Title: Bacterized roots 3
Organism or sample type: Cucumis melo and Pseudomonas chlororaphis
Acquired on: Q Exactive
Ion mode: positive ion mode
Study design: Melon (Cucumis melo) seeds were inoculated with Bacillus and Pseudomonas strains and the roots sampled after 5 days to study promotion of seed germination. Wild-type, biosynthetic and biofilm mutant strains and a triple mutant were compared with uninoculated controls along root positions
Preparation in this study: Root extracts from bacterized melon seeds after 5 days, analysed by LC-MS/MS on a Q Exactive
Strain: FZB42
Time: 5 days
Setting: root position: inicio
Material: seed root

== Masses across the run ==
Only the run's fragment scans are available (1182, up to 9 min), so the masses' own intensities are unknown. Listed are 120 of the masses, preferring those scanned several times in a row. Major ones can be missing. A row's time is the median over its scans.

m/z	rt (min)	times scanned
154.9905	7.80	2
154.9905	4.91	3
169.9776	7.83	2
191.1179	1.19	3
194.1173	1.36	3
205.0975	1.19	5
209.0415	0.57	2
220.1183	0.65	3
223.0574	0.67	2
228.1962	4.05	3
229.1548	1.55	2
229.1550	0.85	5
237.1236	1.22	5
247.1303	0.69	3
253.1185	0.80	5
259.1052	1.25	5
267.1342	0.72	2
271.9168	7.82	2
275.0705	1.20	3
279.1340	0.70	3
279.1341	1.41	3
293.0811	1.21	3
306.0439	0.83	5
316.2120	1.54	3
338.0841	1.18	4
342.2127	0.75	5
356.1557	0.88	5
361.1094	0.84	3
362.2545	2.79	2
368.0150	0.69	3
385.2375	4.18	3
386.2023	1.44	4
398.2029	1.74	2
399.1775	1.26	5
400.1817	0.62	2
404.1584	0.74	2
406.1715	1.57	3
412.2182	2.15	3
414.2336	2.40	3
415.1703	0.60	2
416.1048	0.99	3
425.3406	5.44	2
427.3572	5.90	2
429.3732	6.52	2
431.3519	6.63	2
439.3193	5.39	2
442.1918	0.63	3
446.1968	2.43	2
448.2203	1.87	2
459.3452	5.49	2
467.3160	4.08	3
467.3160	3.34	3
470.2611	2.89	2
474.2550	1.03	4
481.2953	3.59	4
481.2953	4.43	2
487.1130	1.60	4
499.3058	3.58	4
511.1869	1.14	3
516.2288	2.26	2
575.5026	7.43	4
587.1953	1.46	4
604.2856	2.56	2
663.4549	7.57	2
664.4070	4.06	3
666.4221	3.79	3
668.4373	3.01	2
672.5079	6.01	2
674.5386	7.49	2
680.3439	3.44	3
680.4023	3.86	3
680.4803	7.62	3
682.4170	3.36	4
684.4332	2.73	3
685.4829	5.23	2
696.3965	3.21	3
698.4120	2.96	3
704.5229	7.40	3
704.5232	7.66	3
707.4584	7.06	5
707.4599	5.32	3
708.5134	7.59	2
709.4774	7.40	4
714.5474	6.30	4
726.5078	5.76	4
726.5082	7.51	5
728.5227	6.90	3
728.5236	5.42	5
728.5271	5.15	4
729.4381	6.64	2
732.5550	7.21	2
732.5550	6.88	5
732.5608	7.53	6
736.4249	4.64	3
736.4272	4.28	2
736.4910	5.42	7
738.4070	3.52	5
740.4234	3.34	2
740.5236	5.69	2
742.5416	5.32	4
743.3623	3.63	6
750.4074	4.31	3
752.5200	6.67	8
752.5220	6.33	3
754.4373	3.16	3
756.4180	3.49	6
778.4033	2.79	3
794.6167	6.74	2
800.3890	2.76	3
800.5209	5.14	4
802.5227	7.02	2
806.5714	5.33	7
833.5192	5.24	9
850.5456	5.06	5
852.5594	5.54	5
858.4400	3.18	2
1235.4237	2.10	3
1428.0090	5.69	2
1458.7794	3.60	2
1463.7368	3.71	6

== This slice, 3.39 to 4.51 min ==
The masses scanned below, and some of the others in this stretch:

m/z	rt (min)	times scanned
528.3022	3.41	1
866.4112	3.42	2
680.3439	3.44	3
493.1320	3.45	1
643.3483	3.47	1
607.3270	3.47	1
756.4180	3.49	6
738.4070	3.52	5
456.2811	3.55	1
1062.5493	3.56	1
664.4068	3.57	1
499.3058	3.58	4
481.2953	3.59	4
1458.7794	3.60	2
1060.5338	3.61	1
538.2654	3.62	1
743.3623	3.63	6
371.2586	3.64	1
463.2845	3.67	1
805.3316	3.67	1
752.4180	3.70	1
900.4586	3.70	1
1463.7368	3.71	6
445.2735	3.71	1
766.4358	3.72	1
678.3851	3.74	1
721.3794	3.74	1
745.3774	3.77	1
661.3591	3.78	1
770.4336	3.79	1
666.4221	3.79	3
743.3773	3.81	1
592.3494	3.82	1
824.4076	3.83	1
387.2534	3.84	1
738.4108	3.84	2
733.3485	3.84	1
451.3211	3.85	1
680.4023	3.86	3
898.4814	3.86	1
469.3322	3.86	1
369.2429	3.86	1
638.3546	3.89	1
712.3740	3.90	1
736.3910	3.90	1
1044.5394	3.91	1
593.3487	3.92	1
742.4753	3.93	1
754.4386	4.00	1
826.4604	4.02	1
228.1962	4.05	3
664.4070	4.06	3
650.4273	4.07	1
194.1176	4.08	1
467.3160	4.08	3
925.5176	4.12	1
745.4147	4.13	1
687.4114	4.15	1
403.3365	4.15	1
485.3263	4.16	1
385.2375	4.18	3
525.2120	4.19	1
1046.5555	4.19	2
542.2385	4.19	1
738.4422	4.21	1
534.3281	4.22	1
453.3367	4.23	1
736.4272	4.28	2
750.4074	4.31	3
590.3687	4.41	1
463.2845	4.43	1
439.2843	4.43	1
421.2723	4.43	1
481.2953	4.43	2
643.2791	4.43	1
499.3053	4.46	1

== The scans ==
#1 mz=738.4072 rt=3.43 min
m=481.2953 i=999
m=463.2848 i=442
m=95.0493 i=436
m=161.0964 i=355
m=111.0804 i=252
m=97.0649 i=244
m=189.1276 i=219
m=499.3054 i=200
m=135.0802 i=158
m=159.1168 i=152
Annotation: [M+NH4]+ of C38H56O13. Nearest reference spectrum Cucurbitacin B 2-O-beta-D-glucoside, CC(=O)OC(C)(C)C=CC(=O)C(C)(O)C1C(O)CC2(C)C3CC=C4C(CC(OC5OC(CO)C(O)C(O)C5O)C(=O)C4(C)C)C3(C)C(=O)CC12C; the fit is partial, so an isomer is as likely.
Peak assignments: 95.0493 C6H7O+; 97.0649 C6H9O+; 111.0804 C7H11O+; 135.0802 C9H11O+; 159.1168 C12H15+; 161.0964 C11H13O+; 189.1276 C13H17O+; 481.2953 C30H41O5+

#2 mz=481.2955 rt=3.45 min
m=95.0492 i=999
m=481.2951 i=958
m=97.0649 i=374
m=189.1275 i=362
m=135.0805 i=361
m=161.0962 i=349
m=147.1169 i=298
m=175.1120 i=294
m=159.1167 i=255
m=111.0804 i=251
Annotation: The ion is C30H41O5+. Confidence 1.00. Likely class: Steroids and steroid derivatives.
Peak assignments: 95.0492 C6H7O+; 97.0649 C6H9O+; 111.0804 C7H11O+; 135.0805 C9H11O+; 147.1169 C11H15+; 159.1167 C12H15+; 161.0962 C11H13O+; 175.1120 C12H15O+; 189.1275 C13H17O+; 481.2951 precursor

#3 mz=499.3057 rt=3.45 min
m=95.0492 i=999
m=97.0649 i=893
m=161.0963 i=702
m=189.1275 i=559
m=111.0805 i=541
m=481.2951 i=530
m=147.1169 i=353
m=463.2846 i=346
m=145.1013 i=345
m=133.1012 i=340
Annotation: The ion is C30H43O6+. Confidence 1.00. Likely class: Steroids and steroid derivatives.
Peak assignments: 95.0492 C6H7O+; 97.0649 C6H9O+; 111.0805 C7H11O+; 133.1012 C10H13+; 145.1013 C11H13+; 147.1169 C11H15+; 161.0963 C11H13O+; 189.1275 C13H17O+; 463.2846 C30H39O4+ (2 H2O lost); 481.2951 C30H41O5+ (H2O lost)

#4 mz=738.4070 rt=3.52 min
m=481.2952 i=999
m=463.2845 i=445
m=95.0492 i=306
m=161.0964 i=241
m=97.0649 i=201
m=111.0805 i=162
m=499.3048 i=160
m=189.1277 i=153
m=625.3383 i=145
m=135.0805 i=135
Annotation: Putatively Cucurbitacin B 2-O-beta-D-glucoside (C38H56O13, [M+NH4]+): CC(=O)OC(C)(C)C=CC(=O)C(C)(O)C1C(O)CC2(C)C3CC=C4C(CC(OC5OC(CO)C(O)C(O)C5O)C(=O)C4(C)C)C3(C)C(=O)CC12C Stereochemistry is not determined.
Peak assignments: 95.0492 C6H7O+; 97.0649 C6H9O+; 111.0805 C7H11O+; 135.0805 C9H11O+; 161.0964 C11H13O+; 189.1277 C13H17O+; 481.2952 C30H41O5+

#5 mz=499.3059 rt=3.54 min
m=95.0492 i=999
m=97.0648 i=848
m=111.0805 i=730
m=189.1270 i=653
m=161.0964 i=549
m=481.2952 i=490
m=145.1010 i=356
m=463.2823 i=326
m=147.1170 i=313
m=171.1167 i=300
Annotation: The ion is C30H43O6+. Confidence 1.00. Likely class: Steroids and steroid derivatives.
Peak assignments: 95.0492 C6H7O+; 97.0648 C6H9O+; 111.0805 C7H11O+; 145.1010 C11H13+; 147.1170 C11H15+; 161.0964 C11H13O+; 171.1167 C13H15+; 189.1270 C13H17O+; 481.2952 C30H41O5+ (H2O lost)

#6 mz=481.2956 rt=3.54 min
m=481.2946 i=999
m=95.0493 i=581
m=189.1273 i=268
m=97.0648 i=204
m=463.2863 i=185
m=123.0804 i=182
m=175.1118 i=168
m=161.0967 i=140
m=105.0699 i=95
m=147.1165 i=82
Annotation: The ion is C30H41O5+. Confidence 1.00.
Peak assignments: 95.0493 C6H7O+; 97.0648 C6H9O+; 105.0699 C8H9+; 123.0804 C8H11O+; 147.1165 C11H15+; 161.0967 C11H13O+; 175.1118 C12H15O+; 189.1273 C13H17O+; 463.2863 C30H39O4+ (H2O lost); 481.2946 precursor

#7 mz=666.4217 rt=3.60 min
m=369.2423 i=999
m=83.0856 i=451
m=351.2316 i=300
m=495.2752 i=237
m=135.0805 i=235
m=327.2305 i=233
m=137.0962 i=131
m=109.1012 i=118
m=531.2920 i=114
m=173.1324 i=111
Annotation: Ion C36H60NO10+, likely [M+NH4]+ of C36H56O10; structure open. Confidence 0.98. Likely class: Steroids and steroid derivatives.
Peak assignments: 83.0856 C6H11+; 109.1012 C8H13+; 135.0805 C9H11O+; 137.0962 C9H13O+; 173.1324 C13H17+; 351.2316 C24H31O2+; 369.2423 C24H33O3+

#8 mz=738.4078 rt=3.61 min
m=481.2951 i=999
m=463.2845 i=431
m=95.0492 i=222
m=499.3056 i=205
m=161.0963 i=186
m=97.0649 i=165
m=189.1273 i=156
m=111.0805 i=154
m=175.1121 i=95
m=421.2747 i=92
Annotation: Level 2: Cucurbitacin B 2-O-beta-D-glucoside | C38H56O13 | [M+NH4]+ | CC(=O)OC(C)(C)C=CC(=O)C(C)(O)C1C(O)CC2(C)C3CC=C4C(CC(OC5OC(CO)C(O)C(O)C5O)C(=O)C4(C)C)C3(C)C(=O)CC12C A positional isomer or stereoisomer could give the same spectrum. (Lipids and lipid-like molecules > Steroids and steroid derivatives).
Peak assignments: 95.0492 C6H7O+; 97.0649 C6H9O+; 111.0805 C7H11O+; 161.0963 C11H13O+; 175.1121 C12H15O+; 189.1273 C13H17O+; 421.2747 C28H37O3+; 481.2951 C30H41O5+

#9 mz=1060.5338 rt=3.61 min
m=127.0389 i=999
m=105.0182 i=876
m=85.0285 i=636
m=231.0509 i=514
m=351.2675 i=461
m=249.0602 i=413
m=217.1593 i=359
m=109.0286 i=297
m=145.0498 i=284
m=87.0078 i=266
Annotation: Ion C51H82NO22+, likely [M+NH4]+ of C51H78O22; structure open. Confidence 0.92.
Peak assignments: 85.0285 C4H5O2+; 87.0078 C3H3O3+; 105.0182 C3H5O4+; 109.0286 C6H5O2+; 127.0389 C6H7O3+; 145.0498 C6H9O4+; 217.1593 C15H21O+; 231.0509 C9H11O7+; 249.0602 C9H13O8+; 351.2675 C25H35O+

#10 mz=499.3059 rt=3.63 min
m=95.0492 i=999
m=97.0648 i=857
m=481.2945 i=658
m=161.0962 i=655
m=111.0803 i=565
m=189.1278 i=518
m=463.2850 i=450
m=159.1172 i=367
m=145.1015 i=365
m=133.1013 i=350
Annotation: The ion is C30H43O6+. Confidence 1.00.
Peak assignments: 95.0492 C6H7O+; 97.0648 C6H9O+; 111.0803 C7H11O+; 133.1013 C10H13+; 145.1015 C11H13+; 159.1172 C12H15+; 161.0962 C11H13O+; 189.1278 C13H17O+; 463.2850 C30H39O4+ (2 H2O lost); 481.2945 C30H41O5+ (H2O lost)

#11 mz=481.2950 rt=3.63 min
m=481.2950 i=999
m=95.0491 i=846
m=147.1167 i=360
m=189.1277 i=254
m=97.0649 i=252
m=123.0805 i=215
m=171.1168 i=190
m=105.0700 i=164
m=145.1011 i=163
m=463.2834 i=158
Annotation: The ion is C30H41O5+. Confidence 1.00. Likely class: Steroids and steroid derivatives.
Peak assignments: 95.0491 C6H7O+; 97.0649 C6H9O+; 105.0700 C8H9+; 123.0805 C8H11O+; 145.1011 C11H13+; 147.1167 C11H15+; 171.1168 C13H15+; 189.1277 C13H17O+; 463.2834 C30H39O4+ (H2O lost); 481.2950 precursor

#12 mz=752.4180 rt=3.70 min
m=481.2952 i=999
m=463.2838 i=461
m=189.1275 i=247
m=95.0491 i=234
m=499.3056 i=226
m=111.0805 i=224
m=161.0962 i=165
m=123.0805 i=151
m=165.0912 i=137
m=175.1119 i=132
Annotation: Ranked ion formulas (unconfirmed): C46H58NO8+ 0.18. Fragments with one fitting formula: 165.0912 C10H13O2+, 123.0805 C8H11O+, 111.0805 C7H11O+, 95.0491 C6H7O+.

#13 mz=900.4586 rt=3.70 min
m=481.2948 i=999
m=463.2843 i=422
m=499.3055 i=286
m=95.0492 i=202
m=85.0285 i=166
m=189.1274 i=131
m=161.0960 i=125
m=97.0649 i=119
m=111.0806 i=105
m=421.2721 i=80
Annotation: Ion C44H70NO18+, likely [M+NH4]+ of C44H66O18; structure open. Confidence 0.94. Likely class: Steroids and steroid derivatives.
Peak assignments: 85.0285 C4H5O2+; 95.0492 C6H7O+; 97.0649 C6H9O+; 111.0806 C7H11O+; 161.0960 C11H13O+; 189.1274 C13H17O+; 463.2843 C30H39O4+; 481.2948 C30H41O5+; 499.3055 C30H43O6+
Ranked candidates for C44H66O18 [M+NH4]+: CC(=O)OC(C)(C)C=CC(=O)C(C)(O)C1C(O)CC2(C)C3CC=C4C(CC(OC5OC(CO)C(O)C(O)C5OC5OC(CO)C(O)C(O)C5O)C(=O)C4(C)C)C3(C)C(=O)CC12C (in silico) 0.06; CC(=O)OC(C)(C)C=CC(=O)C(C)(O)C1C(O)CC2(C)C3CC=C4C(CC(OC5OC(CO)C(OC6OC(CO)C(O)C(O)C6O)C(O)C5O)C(=O)C4(C)C)C3(C)C(=O)CC12C (in silico) 0.04; other 0.90

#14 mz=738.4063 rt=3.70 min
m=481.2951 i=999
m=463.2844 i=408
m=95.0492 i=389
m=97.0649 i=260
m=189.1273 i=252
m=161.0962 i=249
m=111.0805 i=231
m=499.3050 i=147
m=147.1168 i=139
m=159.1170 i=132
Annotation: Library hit: Cucurbitacin B 2-O-beta-D-glucoside; C38H56O13; [M+NH4]+; CC(=O)OC(C)(C)C=CC(=O)C(C)(O)C1C(O)CC2(C)C3CC=C4C(CC(OC5OC(CO)C(O)C(O)C5O)C(=O)C4(C)C)C3(C)C(=O)CC12C. Isomers are not excluded.
Peak assignments: 95.0492 C6H7O+; 97.0649 C6H9O+; 111.0805 C7H11O+; 147.1168 C11H15+; 159.1170 C12H15+; 161.0962 C11H13O+; 189.1273 C13H17O+; 481.2951 C30H41O5+

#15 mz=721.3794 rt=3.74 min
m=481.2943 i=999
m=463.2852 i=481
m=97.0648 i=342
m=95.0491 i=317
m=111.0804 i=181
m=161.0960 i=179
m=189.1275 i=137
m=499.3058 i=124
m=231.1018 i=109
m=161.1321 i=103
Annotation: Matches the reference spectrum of Cucurbitacin B 2-O-beta-D-glucoside. Formula C38H56O13, ion [M+H]+, structure CC(=O)OC(C)(C)C=CC(=O)C(C)(O)C1C(O)CC2(C)C3CC=C4C(CC(OC5OC(CO)C(O)C(O)C5O)C(=O)C4(C)C)C3(C)C(=O)CC12C. No standard was run, so an isomer is possible. Compound class: Lipids and lipid-like molecules / Steroids and steroid derivatives.
Peak assignments: 95.0491 C6H7O+; 97.0648 C6H9O+; 111.0804 C7H11O+; 161.0960 C11H13O+; 161.1321 C12H17+; 189.1275 C13H17O+; 231.1018 C14H15O3+; 463.2852 C30H39O4+; 481.2943 C30H41O5+; 499.3058 C30H43O6+

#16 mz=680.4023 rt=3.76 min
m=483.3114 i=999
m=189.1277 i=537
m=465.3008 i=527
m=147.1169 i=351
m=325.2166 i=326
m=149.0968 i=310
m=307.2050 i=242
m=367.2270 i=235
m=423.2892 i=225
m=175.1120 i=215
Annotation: Ion C36H58NO11+, likely [M+NH4]+ of C36H54O11; structure open. Confidence 0.91. Likely class: Steroids and steroid derivatives.
Peak assignments: 147.1169 C11H15+; 149.0968 C10H13O+; 175.1120 C12H15O+; 189.1277 C13H17O+; 307.2050 C22H27O+; 325.2166 C22H29O2+; 367.2270 C24H31O3+; 423.2892 C28H39O3+; 483.3114 C30H43O5+

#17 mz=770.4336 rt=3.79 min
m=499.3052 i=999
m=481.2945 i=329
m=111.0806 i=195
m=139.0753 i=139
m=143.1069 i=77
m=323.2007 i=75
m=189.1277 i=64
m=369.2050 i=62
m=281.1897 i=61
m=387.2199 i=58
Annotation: Ion C39H64NO14+, likely [M+NH4]+ of C39H60O14; structure open. Confidence 0.95. Likely class: Steroids and steroid derivatives.
Peak assignments: 111.0806 C7H11O+; 139.0753 C8H11O2+; 143.1069 C8H15O2+; 189.1277 C13H17O+; 281.1897 C20H25O+; 323.2007 C22H27O2+; 369.2050 C23H29O4+; 499.3052 C30H43O6+

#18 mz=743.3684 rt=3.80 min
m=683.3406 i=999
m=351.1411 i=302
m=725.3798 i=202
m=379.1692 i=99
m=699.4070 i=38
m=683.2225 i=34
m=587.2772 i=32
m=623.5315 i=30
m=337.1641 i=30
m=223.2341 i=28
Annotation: Formula only (level 4): ion C39H48FN8O6+; adduct uncertain.
Peak assignments: 351.1411 C14H19N6O5+; 683.3406 C37H45N7O6+•

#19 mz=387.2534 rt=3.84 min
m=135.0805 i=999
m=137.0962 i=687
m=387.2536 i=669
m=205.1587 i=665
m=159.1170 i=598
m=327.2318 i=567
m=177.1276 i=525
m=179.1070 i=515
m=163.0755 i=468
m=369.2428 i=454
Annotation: The ion is C24H35O4+. Confidence 0.99.
Peak assignments: 135.0805 C9H11O+; 137.0962 C9H13O+; 159.1170 C12H15+; 163.0755 C10H11O2+; 177.1276 C12H17O+; 179.1070 C11H15O2+; 205.1587 C14H21O+; 327.2318 C22H31O2+ (C2H4O2 lost); 369.2428 C24H33O3+ (H2O lost); 387.2536 precursor

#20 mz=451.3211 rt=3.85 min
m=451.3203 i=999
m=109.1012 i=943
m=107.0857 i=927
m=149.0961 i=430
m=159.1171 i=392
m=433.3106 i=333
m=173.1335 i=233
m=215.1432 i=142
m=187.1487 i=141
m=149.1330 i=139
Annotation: The ion is C30H43O3+. Confidence 0.99.
Peak assignments: 107.0857 C8H11+; 109.1012 C8H13+; 149.0961 C10H13O+; 149.1330 C11H17+; 159.1171 C12H15+; 173.1335 C13H17+; 187.1487 C14H19+; 215.1432 C15H19O+; 433.3106 C30H41O2+ (H2O lost); 451.3203 precursor

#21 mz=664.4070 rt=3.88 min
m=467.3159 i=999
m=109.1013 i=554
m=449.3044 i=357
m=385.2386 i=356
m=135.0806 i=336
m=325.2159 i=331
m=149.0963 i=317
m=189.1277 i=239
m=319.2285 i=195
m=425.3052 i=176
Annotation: Ion C36H58NO10+, likely [M+NH4]+ of C36H54O10; structure open. Confidence 0.91. Likely class: Steroids and steroid derivatives.
Peak assignments: 109.1013 C8H13+; 135.0806 C9H11O+; 149.0963 C10H13O+; 189.1277 C13H17O+; 319.2285 C23H29N+•; 325.2159 C22H29O2+; 385.2386 C24H33O4+; 425.3052 C28H41O3+; 467.3159 C30H43O4+
Ranked candidates for C36H54O10 [M+NH4]+: CC(C)=CC1CC(C)(O)C2C(CC3(C)C4CC=C5C(CC(OC6OC(CO)C(O)C(O)C6O)C(=O)C5(C)C)C4(C)C(=O)CC23C)O1 (in silico) 0.12; other 0.88

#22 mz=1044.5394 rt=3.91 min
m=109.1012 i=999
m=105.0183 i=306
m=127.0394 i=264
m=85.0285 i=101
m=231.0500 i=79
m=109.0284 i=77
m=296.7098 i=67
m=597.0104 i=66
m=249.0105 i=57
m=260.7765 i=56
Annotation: Ion C51H82NO21+, likely [M+NH4]+ of C51H78O21; structure open. Confidence 0.93.
Peak assignments: 85.0285 C4H5O2+; 105.0183 C3H5O4+; 109.0284 C6H5O2+; 109.1012 C8H13+; 127.0394 C6H7O3+; 231.0500 C9H11O7+

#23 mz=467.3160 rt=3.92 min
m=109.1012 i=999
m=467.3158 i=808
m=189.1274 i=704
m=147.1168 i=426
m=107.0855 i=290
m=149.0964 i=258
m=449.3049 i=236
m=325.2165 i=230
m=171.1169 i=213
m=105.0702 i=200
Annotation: The ion is C30H43O4+. Confidence 1.00. Likely class: Steroids and steroid derivatives.
Peak assignments: 105.0702 C8H9+; 107.0855 C8H11+; 109.1012 C8H13+; 147.1168 C11H15+; 149.0964 C10H13O+; 171.1169 C13H15+; 189.1274 C13H17O+; 325.2165 C22H29O2+; 449.3049 C30H41O3+ (H2O lost); 467.3158 precursor

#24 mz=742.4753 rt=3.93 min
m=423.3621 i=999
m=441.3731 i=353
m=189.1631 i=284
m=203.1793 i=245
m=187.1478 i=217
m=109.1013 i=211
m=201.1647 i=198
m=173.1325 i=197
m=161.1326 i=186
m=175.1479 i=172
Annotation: Ion C39H68NO12+, likely [M+NH4]+ of C39H64O12; structure open. Confidence 0.95.
Peak assignments: 109.1013 C8H13+; 161.1326 C12H17+; 173.1325 C13H17+; 175.1479 C13H19+; 187.1478 C14H19+; 189.1631 C14H21+; 201.1647 C15H21+; 203.1793 C15H23+; 423.3621 C30H47O+; 441.3731 C30H49O2+

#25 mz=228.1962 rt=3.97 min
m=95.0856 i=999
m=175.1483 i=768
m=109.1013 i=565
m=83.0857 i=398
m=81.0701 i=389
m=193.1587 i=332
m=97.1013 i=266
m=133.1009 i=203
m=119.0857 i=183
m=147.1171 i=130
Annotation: The ion is C13H26NO2+. Confidence 1.00. Likely class: Fatty Acyls.
Peak assignments: 81.0701 C6H9+; 83.0857 C6H11+; 95.0856 C7H11+; 97.1013 C7H13+; 109.1013 C8H13+; 119.0857 C9H11+; 133.1009 C10H13+; 147.1171 C11H15+; 175.1483 C13H19+ (2 H2O + NH3 lost); 193.1587 C13H21O+ (H2O + NH3 lost)

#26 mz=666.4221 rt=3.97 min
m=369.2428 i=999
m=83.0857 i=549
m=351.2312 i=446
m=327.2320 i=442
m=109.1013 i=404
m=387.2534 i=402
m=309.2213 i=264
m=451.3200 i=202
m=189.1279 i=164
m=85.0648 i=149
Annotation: Ion C36H60NO10+, likely [M+NH4]+ of C36H56O10; structure open. Confidence 0.98. Likely class: Steroids and steroid derivatives.
Peak assignments: 83.0857 C6H11+; 85.0648 C5H9O+; 109.1013 C8H13+; 189.1279 C13H17O+; 309.2213 C22H29O+; 327.2320 C22H31O2+; 351.2312 C24H31O2+; 369.2428 C24H33O3+; 387.2534 C24H35O4+

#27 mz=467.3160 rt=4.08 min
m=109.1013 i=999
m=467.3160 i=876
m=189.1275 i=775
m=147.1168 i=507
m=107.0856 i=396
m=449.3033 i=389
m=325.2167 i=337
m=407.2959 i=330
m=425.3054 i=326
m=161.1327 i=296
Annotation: The ion is C30H43O4+. Confidence 1.00.
Peak assignments: 107.0856 C8H11+; 109.1013 C8H13+; 147.1168 C11H15+; 161.1327 C12H17+; 189.1275 C13H17O+; 325.2167 C22H29O2+; 407.2959 C28H39O2+ (C2H4O2 lost); 425.3054 C28H41O3+ (C2H2O lost); 467.3160 precursor

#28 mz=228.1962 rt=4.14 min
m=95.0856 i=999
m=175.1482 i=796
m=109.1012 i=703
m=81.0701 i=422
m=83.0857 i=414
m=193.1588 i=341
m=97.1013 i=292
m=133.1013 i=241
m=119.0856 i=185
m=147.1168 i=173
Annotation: The ion is C13H26NO2+. Confidence 1.00.
Peak assignments: 81.0701 C6H9+; 83.0857 C6H11+; 95.0856 C7H11+; 97.1013 C7H13+; 109.1012 C8H13+; 119.0856 C9H11+; 133.1013 C10H13+; 147.1168 C11H15+; 175.1482 C13H19+ (2 H2O + NH3 lost); 193.1588 C13H21O+ (H2O + NH3 lost)

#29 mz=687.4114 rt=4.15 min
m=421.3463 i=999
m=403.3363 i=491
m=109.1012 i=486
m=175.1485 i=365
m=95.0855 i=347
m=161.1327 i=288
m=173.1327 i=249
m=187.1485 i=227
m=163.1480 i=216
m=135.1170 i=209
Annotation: The ion is C39H59O10+. Confidence 0.94.
Peak assignments: 95.0855 C7H11+; 109.1012 C8H13+; 135.1170 C10H15+; 161.1327 C12H17+; 163.1480 C12H19+; 173.1327 C13H17+; 175.1485 C13H19+; 187.1485 C14H19+; 403.3363 C30H43+; 421.3463 C30H45O+

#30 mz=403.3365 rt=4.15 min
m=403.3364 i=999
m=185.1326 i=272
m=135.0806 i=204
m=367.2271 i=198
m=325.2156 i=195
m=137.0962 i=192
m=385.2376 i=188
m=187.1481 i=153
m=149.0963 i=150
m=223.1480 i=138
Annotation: Fragments with one fitting formula: 149.0963 C10H13O+, 137.0962 C9H13O+, 135.0806 C9H11O+.

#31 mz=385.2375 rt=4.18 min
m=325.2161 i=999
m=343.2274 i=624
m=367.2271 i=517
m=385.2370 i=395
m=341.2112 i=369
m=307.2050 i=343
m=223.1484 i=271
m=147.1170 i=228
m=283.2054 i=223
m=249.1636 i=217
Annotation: The ion is C24H33O4+. Confidence 1.00. Likely class: Steroids and steroid derivatives. May be an in-source fragment.
Peak assignments: 147.1170 C11H15+; 223.1484 C17H19+; 249.1636 C19H21+; 283.2054 C20H27O+; 307.2050 C22H27O+ (C2H6O3 lost); 325.2161 C22H29O2+ (C2H4O2 lost); 341.2112 C22H29O3+ (C2H4O lost); 343.2274 C22H31O3+ (C2H2O lost); 367.2271 C24H31O3+ (H2O lost); 385.2370 precursor

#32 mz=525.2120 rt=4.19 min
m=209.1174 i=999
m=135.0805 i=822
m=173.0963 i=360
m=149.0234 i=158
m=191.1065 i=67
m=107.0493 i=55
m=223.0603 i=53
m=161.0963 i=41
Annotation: Ranked ion formulas (unconfirmed): C29H33O9+ 0.73. If C29H33O9+: peaks explained: 223.0603 C11H11O5+, 209.1174 C12H17O3+, 191.1065 C12H15O2+, 173.0963 C12H13O+, 161.0963 C11H13O+, 149.0234 C8H5O3+, 135.0805 C9H11O+, 107.0493 C7H7O+.

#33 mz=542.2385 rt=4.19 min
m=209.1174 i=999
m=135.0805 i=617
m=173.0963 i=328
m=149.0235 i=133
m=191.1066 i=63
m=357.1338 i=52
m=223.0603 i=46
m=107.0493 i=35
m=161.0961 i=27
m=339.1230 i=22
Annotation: Ranked ion formulas (unconfirmed): C29H36NO9+ 0.75. If C29H36NO9+: peaks explained: 357.1338 C20H21O6+, 223.0603 C11H11O5+, 209.1174 C12H17O3+, 191.1066 C12H15O2+, 173.0963 C12H13O+, 149.0235 C8H5O3+, 135.0805 C9H11O+.

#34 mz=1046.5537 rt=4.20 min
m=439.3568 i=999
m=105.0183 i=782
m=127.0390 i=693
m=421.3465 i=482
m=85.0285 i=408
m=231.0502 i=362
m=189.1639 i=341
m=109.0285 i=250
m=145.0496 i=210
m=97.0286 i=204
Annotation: Ion C51H84NO21+, likely [M+NH4]+ of C51H80O21; structure open. Confidence 0.99.
Peak assignments: 85.0285 C4H5O2+; 97.0286 C5H5O2+; 105.0183 C3H5O4+; 109.0285 C6H5O2+; 127.0390 C6H7O3+; 145.0496 C6H9O4+; 189.1639 C14H21+; 231.0502 C9H11O7+; 421.3465 C30H45O+; 439.3568 C30H47O2+

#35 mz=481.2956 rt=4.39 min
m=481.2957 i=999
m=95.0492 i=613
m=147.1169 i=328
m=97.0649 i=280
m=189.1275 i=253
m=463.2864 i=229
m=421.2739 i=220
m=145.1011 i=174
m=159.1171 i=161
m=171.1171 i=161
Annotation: The ion is C30H41O5+. Confidence 1.00. Likely class: Steroids and steroid derivatives.
Peak assignments: 95.0492 C6H7O+; 97.0649 C6H9O+; 145.1011 C11H13+; 147.1169 C11H15+; 159.1171 C12H15+; 171.1171 C13H15+; 189.1275 C13H17O+; 421.2739 C28H37O3+ (C2H4O2 lost); 481.2957 precursor

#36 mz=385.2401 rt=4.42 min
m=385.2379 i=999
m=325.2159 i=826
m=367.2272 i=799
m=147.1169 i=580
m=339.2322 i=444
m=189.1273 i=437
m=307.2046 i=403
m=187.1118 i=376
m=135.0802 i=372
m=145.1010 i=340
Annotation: The ion is C24H33O4+. Confidence 1.00. Likely class: Steroids and steroid derivatives.
Peak assignments: 135.0802 C9H11O+; 145.1010 C11H13+; 147.1169 C11H15+; 187.1118 C13H15O+; 189.1273 C13H17O+; 325.2159 C22H29O2+ (C2H4O2 lost); 339.2322 C23H31O2+ (CH2O2 lost); 367.2272 C24H31O3+ (H2O lost); 385.2379 precursor
Ranked candidates: Megestrol acetate, CC(=O)OC1(C(C)=O)CCC2C3C=C(C)C4=CC(=O)CCC4(C)C3CCC21C as [M+H]+ 0.22; CC(=O)C1(CC(=O)O)CCC2C3C=C(C)C4=CC(=O)CCC4(C)C3CCC21C as [M+H]+ 0.04; CC(=O)C12OC(C)OC1CC1C3C=C(C)C4=CC(=O)CCC4(C)C3CCC12C as [M+H]+ 0.04; CC(=O)OCC(=O)C1(O)CCC2C3CC=C4C=C(C)CCC4(C)C3C(O)CC21C as [M+H-H2O]+ 0.04; CC(=O)C1(CCC(=O)O)CCC2C3C=CC4=CC(=O)CCC4(C)C3CCC21C as [M+H]+ 0.03; other 0.63

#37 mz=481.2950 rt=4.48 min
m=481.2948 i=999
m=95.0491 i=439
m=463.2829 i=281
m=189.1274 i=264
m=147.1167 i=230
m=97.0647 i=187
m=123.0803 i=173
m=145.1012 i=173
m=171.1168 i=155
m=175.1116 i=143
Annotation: The ion is C30H41O5+. Confidence 1.00. Likely class: Steroids and steroid derivatives.
Peak assignments: 95.0491 C6H7O+; 97.0647 C6H9O+; 123.0803 C8H11O+; 145.1012 C11H13+; 147.1167 C11H15+; 171.1168 C13H15+; 175.1116 C12H15O+; 189.1274 C13H17O+; 463.2829 C30H39O4+ (H2O lost); 481.2948 precursor

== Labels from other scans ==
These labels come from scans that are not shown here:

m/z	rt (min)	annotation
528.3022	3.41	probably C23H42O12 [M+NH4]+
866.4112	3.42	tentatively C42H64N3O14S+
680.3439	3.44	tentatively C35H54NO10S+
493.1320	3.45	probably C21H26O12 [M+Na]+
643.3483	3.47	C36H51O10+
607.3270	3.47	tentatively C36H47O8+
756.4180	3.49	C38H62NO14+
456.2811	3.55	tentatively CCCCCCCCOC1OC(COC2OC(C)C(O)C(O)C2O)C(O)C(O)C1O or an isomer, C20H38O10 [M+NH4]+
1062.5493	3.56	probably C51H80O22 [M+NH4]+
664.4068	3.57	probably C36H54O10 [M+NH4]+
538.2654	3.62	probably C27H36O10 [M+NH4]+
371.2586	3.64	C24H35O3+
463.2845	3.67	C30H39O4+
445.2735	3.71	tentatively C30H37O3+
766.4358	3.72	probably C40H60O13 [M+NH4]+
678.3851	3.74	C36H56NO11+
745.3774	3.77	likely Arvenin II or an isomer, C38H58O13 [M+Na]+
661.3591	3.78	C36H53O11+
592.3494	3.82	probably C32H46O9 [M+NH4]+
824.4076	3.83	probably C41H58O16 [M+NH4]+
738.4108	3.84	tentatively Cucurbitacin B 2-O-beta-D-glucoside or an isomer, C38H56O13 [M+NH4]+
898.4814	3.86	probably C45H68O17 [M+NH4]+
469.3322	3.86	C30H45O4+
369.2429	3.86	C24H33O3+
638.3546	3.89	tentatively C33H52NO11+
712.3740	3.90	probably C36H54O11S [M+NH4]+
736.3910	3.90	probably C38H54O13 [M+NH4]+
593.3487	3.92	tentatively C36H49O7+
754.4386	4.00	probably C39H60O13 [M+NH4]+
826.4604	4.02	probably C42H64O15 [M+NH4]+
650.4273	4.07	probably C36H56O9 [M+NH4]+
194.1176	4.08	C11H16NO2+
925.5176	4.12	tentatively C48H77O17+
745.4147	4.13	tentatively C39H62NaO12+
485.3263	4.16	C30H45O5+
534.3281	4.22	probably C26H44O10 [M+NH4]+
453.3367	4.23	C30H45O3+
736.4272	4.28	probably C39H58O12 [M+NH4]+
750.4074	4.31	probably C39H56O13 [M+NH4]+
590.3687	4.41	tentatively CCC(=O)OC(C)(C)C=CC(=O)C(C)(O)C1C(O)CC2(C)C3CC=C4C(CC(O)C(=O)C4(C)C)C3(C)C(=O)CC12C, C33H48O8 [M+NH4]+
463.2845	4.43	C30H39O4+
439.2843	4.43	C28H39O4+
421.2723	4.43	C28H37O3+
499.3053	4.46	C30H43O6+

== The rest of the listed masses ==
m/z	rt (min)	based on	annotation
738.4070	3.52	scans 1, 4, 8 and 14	putatively Cucurbitacin B 2-O-beta-D-glucoside or an isomer, C38H56O13 [M+NH4]+
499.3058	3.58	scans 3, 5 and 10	C30H43O6+
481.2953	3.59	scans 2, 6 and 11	C30H41O5+
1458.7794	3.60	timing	probably [2M+NH4]+ of the molecule that gives 738.4070 (putatively Cucurbitacin B 2-O-beta-D-glucoside or an isomer)
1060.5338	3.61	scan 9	probably C51H78O22 [M+NH4]+
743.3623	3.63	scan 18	C39H48FN8O6+
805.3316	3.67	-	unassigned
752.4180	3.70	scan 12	unassigned
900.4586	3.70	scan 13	probably C44H66O18 [M+NH4]+
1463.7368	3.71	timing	probably [2M+Na]+ of the molecule that gives 721.3794 (putatively Cucurbitacin B 2-O-beta-D-glucoside or an isomer)
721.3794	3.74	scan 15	putatively Cucurbitacin B 2-O-beta-D-glucoside or an isomer, C38H56O13 [M+H]+
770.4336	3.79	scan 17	probably C39H60O14 [M+NH4]+
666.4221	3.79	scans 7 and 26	probably C36H56O10 [M+NH4]+
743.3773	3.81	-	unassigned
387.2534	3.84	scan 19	C24H35O4+
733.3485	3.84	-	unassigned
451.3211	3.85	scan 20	C30H43O3+
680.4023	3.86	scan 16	probably C36H54O11 [M+NH4]+
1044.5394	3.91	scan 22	probably C51H78O21 [M+NH4]+
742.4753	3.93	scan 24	probably C39H64O12 [M+NH4]+
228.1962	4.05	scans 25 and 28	C13H26NO2+
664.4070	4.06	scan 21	probably C36H54O10 [M+NH4]+
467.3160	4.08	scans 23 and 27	C30H43O4+
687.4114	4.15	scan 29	C39H59O10+
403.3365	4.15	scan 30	unassigned
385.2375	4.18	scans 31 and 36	C24H33O4+
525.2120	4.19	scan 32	unassigned
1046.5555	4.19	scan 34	probably C51H80O21 [M+NH4]+
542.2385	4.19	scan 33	unassigned
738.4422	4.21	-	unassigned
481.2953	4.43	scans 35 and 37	C30H41O5+
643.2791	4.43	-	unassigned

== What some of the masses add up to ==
- At 3.52 min, 2 masses probably come from one molecule, putatively Cucurbitacin B 2-O-beta-D-glucoside or an isomer (C38H56O13): 738.4070 [M+NH4]+ and 1458.7794 [2M+NH4]+.
- At 3.74 min, 2 masses probably come from one molecule, putatively Cucurbitacin B 2-O-beta-D-glucoside or an isomer (C38H56O13): 721.3794 [M+H]+ and 1463.7368 [2M+Na]+.